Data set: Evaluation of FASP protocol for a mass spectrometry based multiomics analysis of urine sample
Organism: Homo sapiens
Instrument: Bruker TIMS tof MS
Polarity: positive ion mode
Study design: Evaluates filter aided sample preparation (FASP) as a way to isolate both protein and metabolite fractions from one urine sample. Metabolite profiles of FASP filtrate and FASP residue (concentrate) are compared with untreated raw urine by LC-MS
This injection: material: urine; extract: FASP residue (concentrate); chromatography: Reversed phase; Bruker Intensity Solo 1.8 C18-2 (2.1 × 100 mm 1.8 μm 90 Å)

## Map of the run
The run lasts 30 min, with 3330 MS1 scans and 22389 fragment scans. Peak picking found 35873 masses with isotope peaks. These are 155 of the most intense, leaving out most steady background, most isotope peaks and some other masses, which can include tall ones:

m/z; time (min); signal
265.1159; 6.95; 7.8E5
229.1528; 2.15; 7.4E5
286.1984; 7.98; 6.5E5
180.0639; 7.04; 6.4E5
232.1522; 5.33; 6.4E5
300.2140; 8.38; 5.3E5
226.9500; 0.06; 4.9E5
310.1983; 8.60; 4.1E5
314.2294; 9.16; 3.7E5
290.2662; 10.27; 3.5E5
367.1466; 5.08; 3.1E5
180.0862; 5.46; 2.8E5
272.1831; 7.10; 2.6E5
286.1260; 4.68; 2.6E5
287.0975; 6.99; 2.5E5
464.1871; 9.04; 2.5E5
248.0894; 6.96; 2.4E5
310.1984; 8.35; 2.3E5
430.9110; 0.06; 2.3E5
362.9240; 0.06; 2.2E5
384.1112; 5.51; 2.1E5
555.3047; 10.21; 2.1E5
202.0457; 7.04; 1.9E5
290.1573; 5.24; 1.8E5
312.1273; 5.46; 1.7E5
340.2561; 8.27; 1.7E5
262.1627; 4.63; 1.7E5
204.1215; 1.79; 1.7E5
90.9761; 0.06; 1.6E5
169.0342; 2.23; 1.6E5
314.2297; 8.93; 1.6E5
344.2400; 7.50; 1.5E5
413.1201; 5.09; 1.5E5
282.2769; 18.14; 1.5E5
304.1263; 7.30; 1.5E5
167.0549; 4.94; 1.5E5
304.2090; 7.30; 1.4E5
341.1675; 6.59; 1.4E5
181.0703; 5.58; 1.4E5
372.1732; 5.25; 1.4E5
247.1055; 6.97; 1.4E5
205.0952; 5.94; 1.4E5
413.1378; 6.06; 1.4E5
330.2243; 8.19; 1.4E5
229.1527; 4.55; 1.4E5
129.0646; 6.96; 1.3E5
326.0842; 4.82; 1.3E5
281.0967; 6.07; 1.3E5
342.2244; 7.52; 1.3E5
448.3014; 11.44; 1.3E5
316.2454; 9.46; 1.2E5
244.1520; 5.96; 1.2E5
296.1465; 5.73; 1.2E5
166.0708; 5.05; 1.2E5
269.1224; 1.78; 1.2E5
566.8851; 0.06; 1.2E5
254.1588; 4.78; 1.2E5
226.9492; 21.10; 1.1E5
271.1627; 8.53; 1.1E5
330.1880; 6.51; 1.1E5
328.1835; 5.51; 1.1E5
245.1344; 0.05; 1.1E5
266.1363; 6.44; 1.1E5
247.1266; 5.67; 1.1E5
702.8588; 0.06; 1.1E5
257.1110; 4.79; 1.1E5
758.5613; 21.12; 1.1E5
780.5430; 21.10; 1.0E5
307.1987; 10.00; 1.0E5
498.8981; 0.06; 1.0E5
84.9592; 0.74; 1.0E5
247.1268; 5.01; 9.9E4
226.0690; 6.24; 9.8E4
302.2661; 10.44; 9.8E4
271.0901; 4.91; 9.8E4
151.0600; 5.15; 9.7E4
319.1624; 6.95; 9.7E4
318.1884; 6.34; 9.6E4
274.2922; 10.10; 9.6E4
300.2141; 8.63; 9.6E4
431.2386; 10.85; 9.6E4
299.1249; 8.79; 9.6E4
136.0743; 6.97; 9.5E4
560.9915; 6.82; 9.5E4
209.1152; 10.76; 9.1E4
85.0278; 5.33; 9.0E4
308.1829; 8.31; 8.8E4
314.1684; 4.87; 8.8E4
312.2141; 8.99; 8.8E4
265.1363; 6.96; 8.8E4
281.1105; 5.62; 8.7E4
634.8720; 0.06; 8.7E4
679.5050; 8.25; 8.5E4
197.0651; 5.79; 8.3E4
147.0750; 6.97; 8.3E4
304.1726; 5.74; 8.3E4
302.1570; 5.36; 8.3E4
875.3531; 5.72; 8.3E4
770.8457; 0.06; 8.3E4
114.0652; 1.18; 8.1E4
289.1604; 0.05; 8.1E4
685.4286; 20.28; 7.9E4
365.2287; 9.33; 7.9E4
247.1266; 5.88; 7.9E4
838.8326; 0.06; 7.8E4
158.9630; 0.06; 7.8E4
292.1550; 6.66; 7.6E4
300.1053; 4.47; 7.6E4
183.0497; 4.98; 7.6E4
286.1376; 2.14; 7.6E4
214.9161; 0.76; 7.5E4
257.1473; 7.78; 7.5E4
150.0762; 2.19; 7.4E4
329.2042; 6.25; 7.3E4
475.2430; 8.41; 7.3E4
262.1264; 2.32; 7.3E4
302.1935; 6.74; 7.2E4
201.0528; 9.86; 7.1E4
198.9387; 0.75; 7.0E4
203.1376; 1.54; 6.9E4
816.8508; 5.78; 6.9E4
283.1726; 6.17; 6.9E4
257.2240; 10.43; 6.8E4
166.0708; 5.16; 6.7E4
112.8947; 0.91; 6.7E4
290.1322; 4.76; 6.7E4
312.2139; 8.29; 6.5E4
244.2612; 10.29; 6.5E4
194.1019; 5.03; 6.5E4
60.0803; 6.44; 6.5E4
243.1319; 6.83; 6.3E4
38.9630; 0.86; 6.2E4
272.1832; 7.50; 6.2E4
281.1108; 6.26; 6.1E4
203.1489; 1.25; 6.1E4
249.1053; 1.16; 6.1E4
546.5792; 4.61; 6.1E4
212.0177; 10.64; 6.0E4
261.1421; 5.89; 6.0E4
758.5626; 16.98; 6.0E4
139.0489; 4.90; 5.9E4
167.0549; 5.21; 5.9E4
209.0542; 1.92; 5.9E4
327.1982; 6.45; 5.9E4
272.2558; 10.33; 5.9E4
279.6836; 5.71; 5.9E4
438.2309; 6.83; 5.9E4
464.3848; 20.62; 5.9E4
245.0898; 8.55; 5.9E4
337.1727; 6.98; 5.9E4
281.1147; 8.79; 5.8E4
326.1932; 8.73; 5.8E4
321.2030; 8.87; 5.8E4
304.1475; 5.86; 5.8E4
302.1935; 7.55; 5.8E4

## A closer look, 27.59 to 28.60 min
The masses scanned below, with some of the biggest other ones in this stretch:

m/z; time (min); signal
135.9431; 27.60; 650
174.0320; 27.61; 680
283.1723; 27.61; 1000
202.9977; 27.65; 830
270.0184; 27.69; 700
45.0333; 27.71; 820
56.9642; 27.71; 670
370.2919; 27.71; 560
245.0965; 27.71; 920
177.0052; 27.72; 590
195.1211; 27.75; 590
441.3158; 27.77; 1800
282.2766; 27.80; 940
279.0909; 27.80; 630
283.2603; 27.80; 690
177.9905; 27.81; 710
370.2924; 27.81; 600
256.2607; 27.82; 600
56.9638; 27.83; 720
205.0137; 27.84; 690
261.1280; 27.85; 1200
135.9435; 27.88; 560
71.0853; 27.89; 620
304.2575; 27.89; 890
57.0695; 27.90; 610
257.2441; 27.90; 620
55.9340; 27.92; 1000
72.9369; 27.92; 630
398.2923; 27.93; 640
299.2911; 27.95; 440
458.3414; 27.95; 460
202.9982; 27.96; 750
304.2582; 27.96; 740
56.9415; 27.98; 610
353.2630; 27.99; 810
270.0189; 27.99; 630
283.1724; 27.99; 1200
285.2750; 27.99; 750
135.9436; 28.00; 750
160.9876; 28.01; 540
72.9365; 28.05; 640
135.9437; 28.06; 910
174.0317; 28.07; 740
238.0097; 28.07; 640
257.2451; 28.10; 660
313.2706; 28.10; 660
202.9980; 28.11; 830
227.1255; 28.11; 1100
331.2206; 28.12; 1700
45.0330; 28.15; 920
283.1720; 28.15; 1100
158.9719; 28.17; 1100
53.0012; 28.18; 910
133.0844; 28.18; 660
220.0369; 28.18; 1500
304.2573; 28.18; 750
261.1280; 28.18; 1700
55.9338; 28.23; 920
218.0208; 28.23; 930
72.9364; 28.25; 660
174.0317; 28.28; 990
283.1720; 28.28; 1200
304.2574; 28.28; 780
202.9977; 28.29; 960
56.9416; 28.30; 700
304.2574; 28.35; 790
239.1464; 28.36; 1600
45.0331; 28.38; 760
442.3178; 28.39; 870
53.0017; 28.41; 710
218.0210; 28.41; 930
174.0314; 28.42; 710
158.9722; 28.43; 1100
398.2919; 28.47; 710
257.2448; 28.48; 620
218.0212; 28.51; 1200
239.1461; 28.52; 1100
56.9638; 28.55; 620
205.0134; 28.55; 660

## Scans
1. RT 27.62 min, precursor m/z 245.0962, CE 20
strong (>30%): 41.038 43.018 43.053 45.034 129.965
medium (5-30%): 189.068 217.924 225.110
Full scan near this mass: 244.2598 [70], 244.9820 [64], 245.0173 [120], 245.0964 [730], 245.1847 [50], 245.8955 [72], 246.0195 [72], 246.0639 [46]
Fragments with one fitting formula: 43.018 C2H3O+, 41.038 C3H5+.

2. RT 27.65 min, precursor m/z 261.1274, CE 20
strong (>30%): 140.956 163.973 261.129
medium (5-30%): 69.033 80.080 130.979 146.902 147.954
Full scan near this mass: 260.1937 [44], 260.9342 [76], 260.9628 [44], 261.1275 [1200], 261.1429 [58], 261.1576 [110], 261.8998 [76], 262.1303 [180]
Best ion formula, uncertain: C10H22NaO6+. Another ion of the same compound would help confirm this.

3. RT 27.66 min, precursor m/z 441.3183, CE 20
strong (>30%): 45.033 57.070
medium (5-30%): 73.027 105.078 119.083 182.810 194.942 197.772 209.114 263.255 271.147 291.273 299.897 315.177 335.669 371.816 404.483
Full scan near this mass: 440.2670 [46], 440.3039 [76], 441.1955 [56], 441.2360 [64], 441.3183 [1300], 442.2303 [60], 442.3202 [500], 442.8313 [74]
Formula candidates: C26H41N4O2+ 0.27; C25H45O6+ 0.10. Fragments with one fitting formula: 73.027 C3H5O2+, 57.070 C4H9+, 45.033 C2H5O+.

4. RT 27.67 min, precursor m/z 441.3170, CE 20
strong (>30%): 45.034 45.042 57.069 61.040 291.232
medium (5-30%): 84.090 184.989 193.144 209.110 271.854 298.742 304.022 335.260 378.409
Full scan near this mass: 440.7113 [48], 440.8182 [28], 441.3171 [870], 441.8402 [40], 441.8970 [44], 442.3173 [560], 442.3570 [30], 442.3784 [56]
Fragments with one fitting formula: 57.069 C4H9+, 45.034 C2H5O+.

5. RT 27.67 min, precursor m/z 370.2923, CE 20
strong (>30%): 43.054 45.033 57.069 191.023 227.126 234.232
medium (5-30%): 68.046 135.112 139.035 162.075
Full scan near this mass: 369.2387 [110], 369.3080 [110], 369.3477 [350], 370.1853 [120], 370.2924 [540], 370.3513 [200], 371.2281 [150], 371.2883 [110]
Best ion formula, uncertain: C21H40NO4+. A better scan would help confirm this.
Peaks:
- 43.054 = C3H7+
- 45.033 = C2H5O+
- 57.069 = C4H9+
- 162.075 = C6H12NO4+
- 227.126 = C12H19O4+

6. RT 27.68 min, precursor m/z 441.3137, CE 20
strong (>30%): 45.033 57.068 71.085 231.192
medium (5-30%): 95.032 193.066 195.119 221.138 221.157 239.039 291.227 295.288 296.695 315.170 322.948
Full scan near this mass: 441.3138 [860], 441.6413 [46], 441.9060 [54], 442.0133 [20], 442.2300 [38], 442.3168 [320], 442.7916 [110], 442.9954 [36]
Fragments with one fitting formula: 71.085 C5H11+, 45.033 C2H5O+.

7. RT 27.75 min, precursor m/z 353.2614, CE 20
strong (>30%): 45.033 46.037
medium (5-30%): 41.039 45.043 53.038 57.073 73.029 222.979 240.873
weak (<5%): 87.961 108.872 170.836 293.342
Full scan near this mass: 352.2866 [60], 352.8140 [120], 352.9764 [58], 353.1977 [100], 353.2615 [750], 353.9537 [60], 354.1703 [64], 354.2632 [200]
Fragments with one fitting formula: 53.038 C4H5+, 45.033 C2H5O+.

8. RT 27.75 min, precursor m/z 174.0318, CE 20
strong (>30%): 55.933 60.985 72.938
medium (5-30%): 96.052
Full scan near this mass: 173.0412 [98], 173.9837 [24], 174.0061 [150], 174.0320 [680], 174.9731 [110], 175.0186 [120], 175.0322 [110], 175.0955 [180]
Reads as inorganic or metal-containing ion.

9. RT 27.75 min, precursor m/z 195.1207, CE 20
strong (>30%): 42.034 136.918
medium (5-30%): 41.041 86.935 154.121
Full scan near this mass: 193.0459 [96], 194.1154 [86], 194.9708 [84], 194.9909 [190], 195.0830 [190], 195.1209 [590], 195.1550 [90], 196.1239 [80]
Fragments with one fitting formula: 42.034 C2H4N+.

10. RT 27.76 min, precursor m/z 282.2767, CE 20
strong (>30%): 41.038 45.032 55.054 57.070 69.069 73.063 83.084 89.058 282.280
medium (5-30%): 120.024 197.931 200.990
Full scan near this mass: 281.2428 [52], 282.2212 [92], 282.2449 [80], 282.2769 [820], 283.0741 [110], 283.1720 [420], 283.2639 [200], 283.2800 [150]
Composition C18H36NO+; not identified further.
Peaks:
- 41.038 = C3H5+
- 45.032 = C2H5O+
- 55.054 = C4H7+
- 57.070 = C4H9+
- 69.069 = C5H9+
- 73.063 = C4H9O+
- 83.084 = C6H11+
- 282.280 = C18H36NO+ precursor

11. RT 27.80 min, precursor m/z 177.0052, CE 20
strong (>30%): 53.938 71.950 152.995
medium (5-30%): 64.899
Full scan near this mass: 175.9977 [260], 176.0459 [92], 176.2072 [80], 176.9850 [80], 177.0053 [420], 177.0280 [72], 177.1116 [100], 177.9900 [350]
Reads as inorganic or metal-containing ion. The spectrum may be mixed.

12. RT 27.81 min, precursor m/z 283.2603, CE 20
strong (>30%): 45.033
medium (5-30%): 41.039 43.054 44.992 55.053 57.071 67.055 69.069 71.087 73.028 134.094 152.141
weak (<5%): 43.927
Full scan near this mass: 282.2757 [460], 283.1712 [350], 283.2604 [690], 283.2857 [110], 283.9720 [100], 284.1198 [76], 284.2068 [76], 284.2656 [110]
C18H35O2+; most likely C18H34O2 as [M+H]+. No structure assigned.
Peaks:
- 41.039 = C3H5+
- 43.054 = C3H7+
- 45.033 = C2H5O+
- 69.069 = C5H9+
- 73.028 = C3H5O2+

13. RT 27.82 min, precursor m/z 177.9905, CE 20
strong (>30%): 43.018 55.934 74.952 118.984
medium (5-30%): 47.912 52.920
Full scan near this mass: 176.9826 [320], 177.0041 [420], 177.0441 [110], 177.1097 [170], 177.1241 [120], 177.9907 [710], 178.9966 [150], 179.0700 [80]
Reads as inorganic or metal-containing ion.

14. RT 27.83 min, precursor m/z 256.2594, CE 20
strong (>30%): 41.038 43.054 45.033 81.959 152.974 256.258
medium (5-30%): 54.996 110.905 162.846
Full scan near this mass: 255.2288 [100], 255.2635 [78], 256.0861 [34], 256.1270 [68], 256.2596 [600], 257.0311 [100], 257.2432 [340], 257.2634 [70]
Fragments with one fitting formula: 45.033 C2H5O+, 43.054 C3H7+, 41.038 C3H5+.

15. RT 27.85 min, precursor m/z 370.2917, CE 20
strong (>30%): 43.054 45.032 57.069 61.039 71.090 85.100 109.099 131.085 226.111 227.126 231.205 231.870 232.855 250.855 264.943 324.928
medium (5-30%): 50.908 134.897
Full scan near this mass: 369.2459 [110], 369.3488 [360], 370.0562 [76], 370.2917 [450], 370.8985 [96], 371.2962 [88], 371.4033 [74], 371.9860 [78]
Best ion formula, uncertain: C21H40NO4+. Much of the strong signal is not assigned to this ion.

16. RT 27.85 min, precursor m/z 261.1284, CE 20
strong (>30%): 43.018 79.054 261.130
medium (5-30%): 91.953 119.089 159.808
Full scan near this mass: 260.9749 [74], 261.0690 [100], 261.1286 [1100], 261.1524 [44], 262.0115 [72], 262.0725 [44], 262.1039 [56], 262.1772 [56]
C10H22NaO6+; most likely C10H22O6 as [M+Na]+. No structure assigned. Another ion of the same compound would help confirm this.
Peaks:
- 43.018 = C2H3O+
- 79.054 = C6H7+
- 261.130 = C10H22NaO6+ precursor

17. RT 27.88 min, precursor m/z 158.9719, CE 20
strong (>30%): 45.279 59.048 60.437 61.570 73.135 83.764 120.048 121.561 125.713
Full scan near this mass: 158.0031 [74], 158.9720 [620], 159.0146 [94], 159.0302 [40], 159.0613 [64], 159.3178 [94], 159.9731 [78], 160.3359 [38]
Reads as inorganic or metal-containing ion. A better scan would help confirm this.

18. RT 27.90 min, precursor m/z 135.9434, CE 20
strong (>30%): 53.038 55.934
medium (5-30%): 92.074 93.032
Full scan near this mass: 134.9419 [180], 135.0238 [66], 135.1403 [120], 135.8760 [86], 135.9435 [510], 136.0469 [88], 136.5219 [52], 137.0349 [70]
Reads as inorganic or metal-containing ion. A better scan would help confirm this.

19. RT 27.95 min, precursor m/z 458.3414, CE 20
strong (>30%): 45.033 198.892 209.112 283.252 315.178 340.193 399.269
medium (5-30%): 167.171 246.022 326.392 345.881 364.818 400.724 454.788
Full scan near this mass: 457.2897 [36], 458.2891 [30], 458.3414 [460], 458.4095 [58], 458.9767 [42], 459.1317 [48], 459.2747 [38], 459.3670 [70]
Mass differences fit C3H9N to 399.269. Fragments with one fitting formula: 45.033 C2H5O+.

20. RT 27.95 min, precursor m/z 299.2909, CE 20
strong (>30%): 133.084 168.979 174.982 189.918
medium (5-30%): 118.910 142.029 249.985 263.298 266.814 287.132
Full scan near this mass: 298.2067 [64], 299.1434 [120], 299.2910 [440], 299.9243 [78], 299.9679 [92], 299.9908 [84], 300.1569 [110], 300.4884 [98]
Composition C19H39O2+; not identified further. A better scan would help confirm this. Much of the strong signal is not assigned to this ion.

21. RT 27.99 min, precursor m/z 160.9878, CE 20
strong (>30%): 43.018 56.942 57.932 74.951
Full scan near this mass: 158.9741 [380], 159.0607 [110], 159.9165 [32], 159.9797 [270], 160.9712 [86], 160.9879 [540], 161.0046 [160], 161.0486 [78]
Reads as inorganic or metal-containing ion.

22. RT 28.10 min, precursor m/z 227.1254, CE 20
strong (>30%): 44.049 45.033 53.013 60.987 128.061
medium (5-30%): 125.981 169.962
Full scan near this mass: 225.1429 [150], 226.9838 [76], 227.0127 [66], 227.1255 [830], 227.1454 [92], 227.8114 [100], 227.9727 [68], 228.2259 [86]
Fragments with one fitting formula: 53.013 C2HN2+, 45.033 C2H5O+.

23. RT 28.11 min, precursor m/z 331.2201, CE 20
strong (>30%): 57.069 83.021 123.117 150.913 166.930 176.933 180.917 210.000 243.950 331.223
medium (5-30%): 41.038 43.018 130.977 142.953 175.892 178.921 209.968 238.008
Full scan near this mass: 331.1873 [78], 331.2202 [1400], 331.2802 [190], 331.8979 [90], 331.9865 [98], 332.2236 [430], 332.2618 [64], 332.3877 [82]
Fragments with one fitting formula: 43.018 C2H3O+, 41.038 C3H5+.

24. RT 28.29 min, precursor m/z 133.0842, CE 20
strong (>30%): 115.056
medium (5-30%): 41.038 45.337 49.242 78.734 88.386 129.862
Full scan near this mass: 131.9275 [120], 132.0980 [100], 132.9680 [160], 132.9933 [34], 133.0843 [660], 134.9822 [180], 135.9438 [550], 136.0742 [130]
Best ion formula, uncertain: C6H13O3+. A better scan would help confirm this. Much of the strong signal is not assigned to this ion.

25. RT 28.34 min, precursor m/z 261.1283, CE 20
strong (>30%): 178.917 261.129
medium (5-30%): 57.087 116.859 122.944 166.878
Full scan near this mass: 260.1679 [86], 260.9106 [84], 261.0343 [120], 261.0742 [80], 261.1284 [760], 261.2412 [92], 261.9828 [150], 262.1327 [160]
Composition C10H22NaO6+; not identified further. Another ion of the same compound would help confirm this. Much of the strong signal is not assigned to this ion.

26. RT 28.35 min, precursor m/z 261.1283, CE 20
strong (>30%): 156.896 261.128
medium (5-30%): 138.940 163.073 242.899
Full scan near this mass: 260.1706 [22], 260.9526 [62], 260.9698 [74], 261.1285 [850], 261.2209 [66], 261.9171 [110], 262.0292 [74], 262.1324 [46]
Composition C10H22NaO6+; not identified further. Another ion of the same compound would help confirm this.

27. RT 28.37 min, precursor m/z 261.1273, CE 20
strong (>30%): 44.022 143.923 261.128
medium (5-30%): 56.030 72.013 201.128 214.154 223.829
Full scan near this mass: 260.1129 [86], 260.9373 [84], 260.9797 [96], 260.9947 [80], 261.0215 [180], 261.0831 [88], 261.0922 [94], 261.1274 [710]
Best ion formula, uncertain: C10H22NaO6+. Another ion of the same compound would help confirm this. Much of the strong signal is not assigned to this ion. The spectrum may be mixed.

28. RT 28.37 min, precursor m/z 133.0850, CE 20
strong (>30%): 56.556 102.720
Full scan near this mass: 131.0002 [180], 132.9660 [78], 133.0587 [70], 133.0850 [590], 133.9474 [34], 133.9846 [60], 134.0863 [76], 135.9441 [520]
Best ion formula, uncertain: C6H13O3+. A better scan would help confirm this. Much of the strong signal is not assigned to this ion.

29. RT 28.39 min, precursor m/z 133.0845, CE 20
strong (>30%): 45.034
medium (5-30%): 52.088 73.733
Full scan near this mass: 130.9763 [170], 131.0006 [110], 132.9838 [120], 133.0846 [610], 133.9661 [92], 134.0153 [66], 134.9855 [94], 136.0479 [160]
Best ion formula, uncertain: C6H13O3+. A better scan would help confirm this.

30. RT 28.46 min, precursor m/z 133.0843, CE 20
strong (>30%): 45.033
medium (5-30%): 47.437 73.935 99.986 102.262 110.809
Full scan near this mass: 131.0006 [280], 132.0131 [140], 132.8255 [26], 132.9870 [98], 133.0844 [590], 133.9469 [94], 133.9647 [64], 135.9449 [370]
Best ion formula, uncertain: C6H13O3+.
Peaks:
- 45.033 = C2H5O+ (loss of C4H8O2)

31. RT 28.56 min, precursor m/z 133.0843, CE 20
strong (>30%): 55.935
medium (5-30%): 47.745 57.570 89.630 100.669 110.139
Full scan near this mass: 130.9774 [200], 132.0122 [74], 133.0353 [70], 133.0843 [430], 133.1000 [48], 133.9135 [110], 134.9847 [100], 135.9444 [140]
Best ion formula, uncertain: C6H13O3+. A better scan would help confirm this. Much of the strong signal is not assigned to this ion.

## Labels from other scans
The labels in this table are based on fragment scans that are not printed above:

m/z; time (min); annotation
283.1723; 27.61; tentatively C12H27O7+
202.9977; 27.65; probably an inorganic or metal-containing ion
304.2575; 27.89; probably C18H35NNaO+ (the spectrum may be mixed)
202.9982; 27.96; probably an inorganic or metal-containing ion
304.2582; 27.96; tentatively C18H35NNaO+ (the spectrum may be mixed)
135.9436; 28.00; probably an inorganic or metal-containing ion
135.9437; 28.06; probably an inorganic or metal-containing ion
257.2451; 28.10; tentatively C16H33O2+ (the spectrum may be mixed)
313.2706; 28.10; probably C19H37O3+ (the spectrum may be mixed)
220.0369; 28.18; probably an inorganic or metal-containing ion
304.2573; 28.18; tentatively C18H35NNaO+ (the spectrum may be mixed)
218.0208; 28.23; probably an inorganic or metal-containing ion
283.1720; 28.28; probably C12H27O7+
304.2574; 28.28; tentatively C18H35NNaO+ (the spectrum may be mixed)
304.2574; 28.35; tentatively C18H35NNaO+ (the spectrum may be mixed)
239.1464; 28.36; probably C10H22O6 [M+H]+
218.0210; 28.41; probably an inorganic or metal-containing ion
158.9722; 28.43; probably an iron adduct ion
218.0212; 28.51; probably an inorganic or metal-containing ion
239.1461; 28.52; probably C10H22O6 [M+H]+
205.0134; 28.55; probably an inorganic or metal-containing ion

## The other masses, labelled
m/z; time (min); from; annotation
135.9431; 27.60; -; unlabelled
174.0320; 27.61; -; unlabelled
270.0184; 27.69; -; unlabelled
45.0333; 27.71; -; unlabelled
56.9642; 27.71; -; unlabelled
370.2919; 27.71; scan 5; tentatively C21H40NO4+
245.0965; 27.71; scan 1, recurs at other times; unlabelled (perhaps background, or a peak's tail)
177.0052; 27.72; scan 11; probably an inorganic or metal-containing ion
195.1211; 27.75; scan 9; unlabelled
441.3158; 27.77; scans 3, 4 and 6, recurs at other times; unlabelled (perhaps background, or a peak's tail)
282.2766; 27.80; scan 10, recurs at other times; C18H36NO+ (perhaps background, or a peak's tail)
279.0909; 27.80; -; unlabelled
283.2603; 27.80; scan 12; probably C18H34O2 [M+H]+
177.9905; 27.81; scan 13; probably an inorganic or metal-containing ion
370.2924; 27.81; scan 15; tentatively C21H40NO4+ (the spectrum may be mixed)
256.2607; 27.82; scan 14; unlabelled
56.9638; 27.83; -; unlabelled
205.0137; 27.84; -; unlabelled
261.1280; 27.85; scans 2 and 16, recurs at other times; probably C10H22O6 [M+Na]+ (perhaps background, or a peak's tail)
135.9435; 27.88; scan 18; probably an inorganic or metal-containing ion
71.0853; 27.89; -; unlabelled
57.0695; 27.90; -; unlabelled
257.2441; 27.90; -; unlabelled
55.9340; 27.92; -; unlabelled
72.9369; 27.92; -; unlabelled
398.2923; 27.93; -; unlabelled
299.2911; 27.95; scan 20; probably C19H39O2+ (the spectrum may be mixed)
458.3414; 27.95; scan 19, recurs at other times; unlabelled (perhaps background, or a peak's tail)
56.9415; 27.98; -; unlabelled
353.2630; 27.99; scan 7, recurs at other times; unlabelled (perhaps background, or a peak's tail)
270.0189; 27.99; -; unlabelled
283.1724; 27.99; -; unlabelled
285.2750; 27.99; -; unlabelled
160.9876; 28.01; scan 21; probably an inorganic or metal-containing ion
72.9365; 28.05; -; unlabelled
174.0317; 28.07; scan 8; probably an inorganic or metal-containing ion
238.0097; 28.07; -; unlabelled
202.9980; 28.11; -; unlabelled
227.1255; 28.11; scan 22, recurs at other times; unlabelled (perhaps background, or a peak's tail)
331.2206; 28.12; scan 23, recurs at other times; unlabelled (perhaps background, or a peak's tail)
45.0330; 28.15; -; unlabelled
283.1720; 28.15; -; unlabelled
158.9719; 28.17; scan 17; probably an inorganic or metal-containing ion
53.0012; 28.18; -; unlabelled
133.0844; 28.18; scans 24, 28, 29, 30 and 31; tentatively C6H13O3+ (the spectrum may be mixed)
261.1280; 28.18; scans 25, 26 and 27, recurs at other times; probably C10H22NaO6+ (the spectrum may be mixed) (perhaps background, or a peak's tail)
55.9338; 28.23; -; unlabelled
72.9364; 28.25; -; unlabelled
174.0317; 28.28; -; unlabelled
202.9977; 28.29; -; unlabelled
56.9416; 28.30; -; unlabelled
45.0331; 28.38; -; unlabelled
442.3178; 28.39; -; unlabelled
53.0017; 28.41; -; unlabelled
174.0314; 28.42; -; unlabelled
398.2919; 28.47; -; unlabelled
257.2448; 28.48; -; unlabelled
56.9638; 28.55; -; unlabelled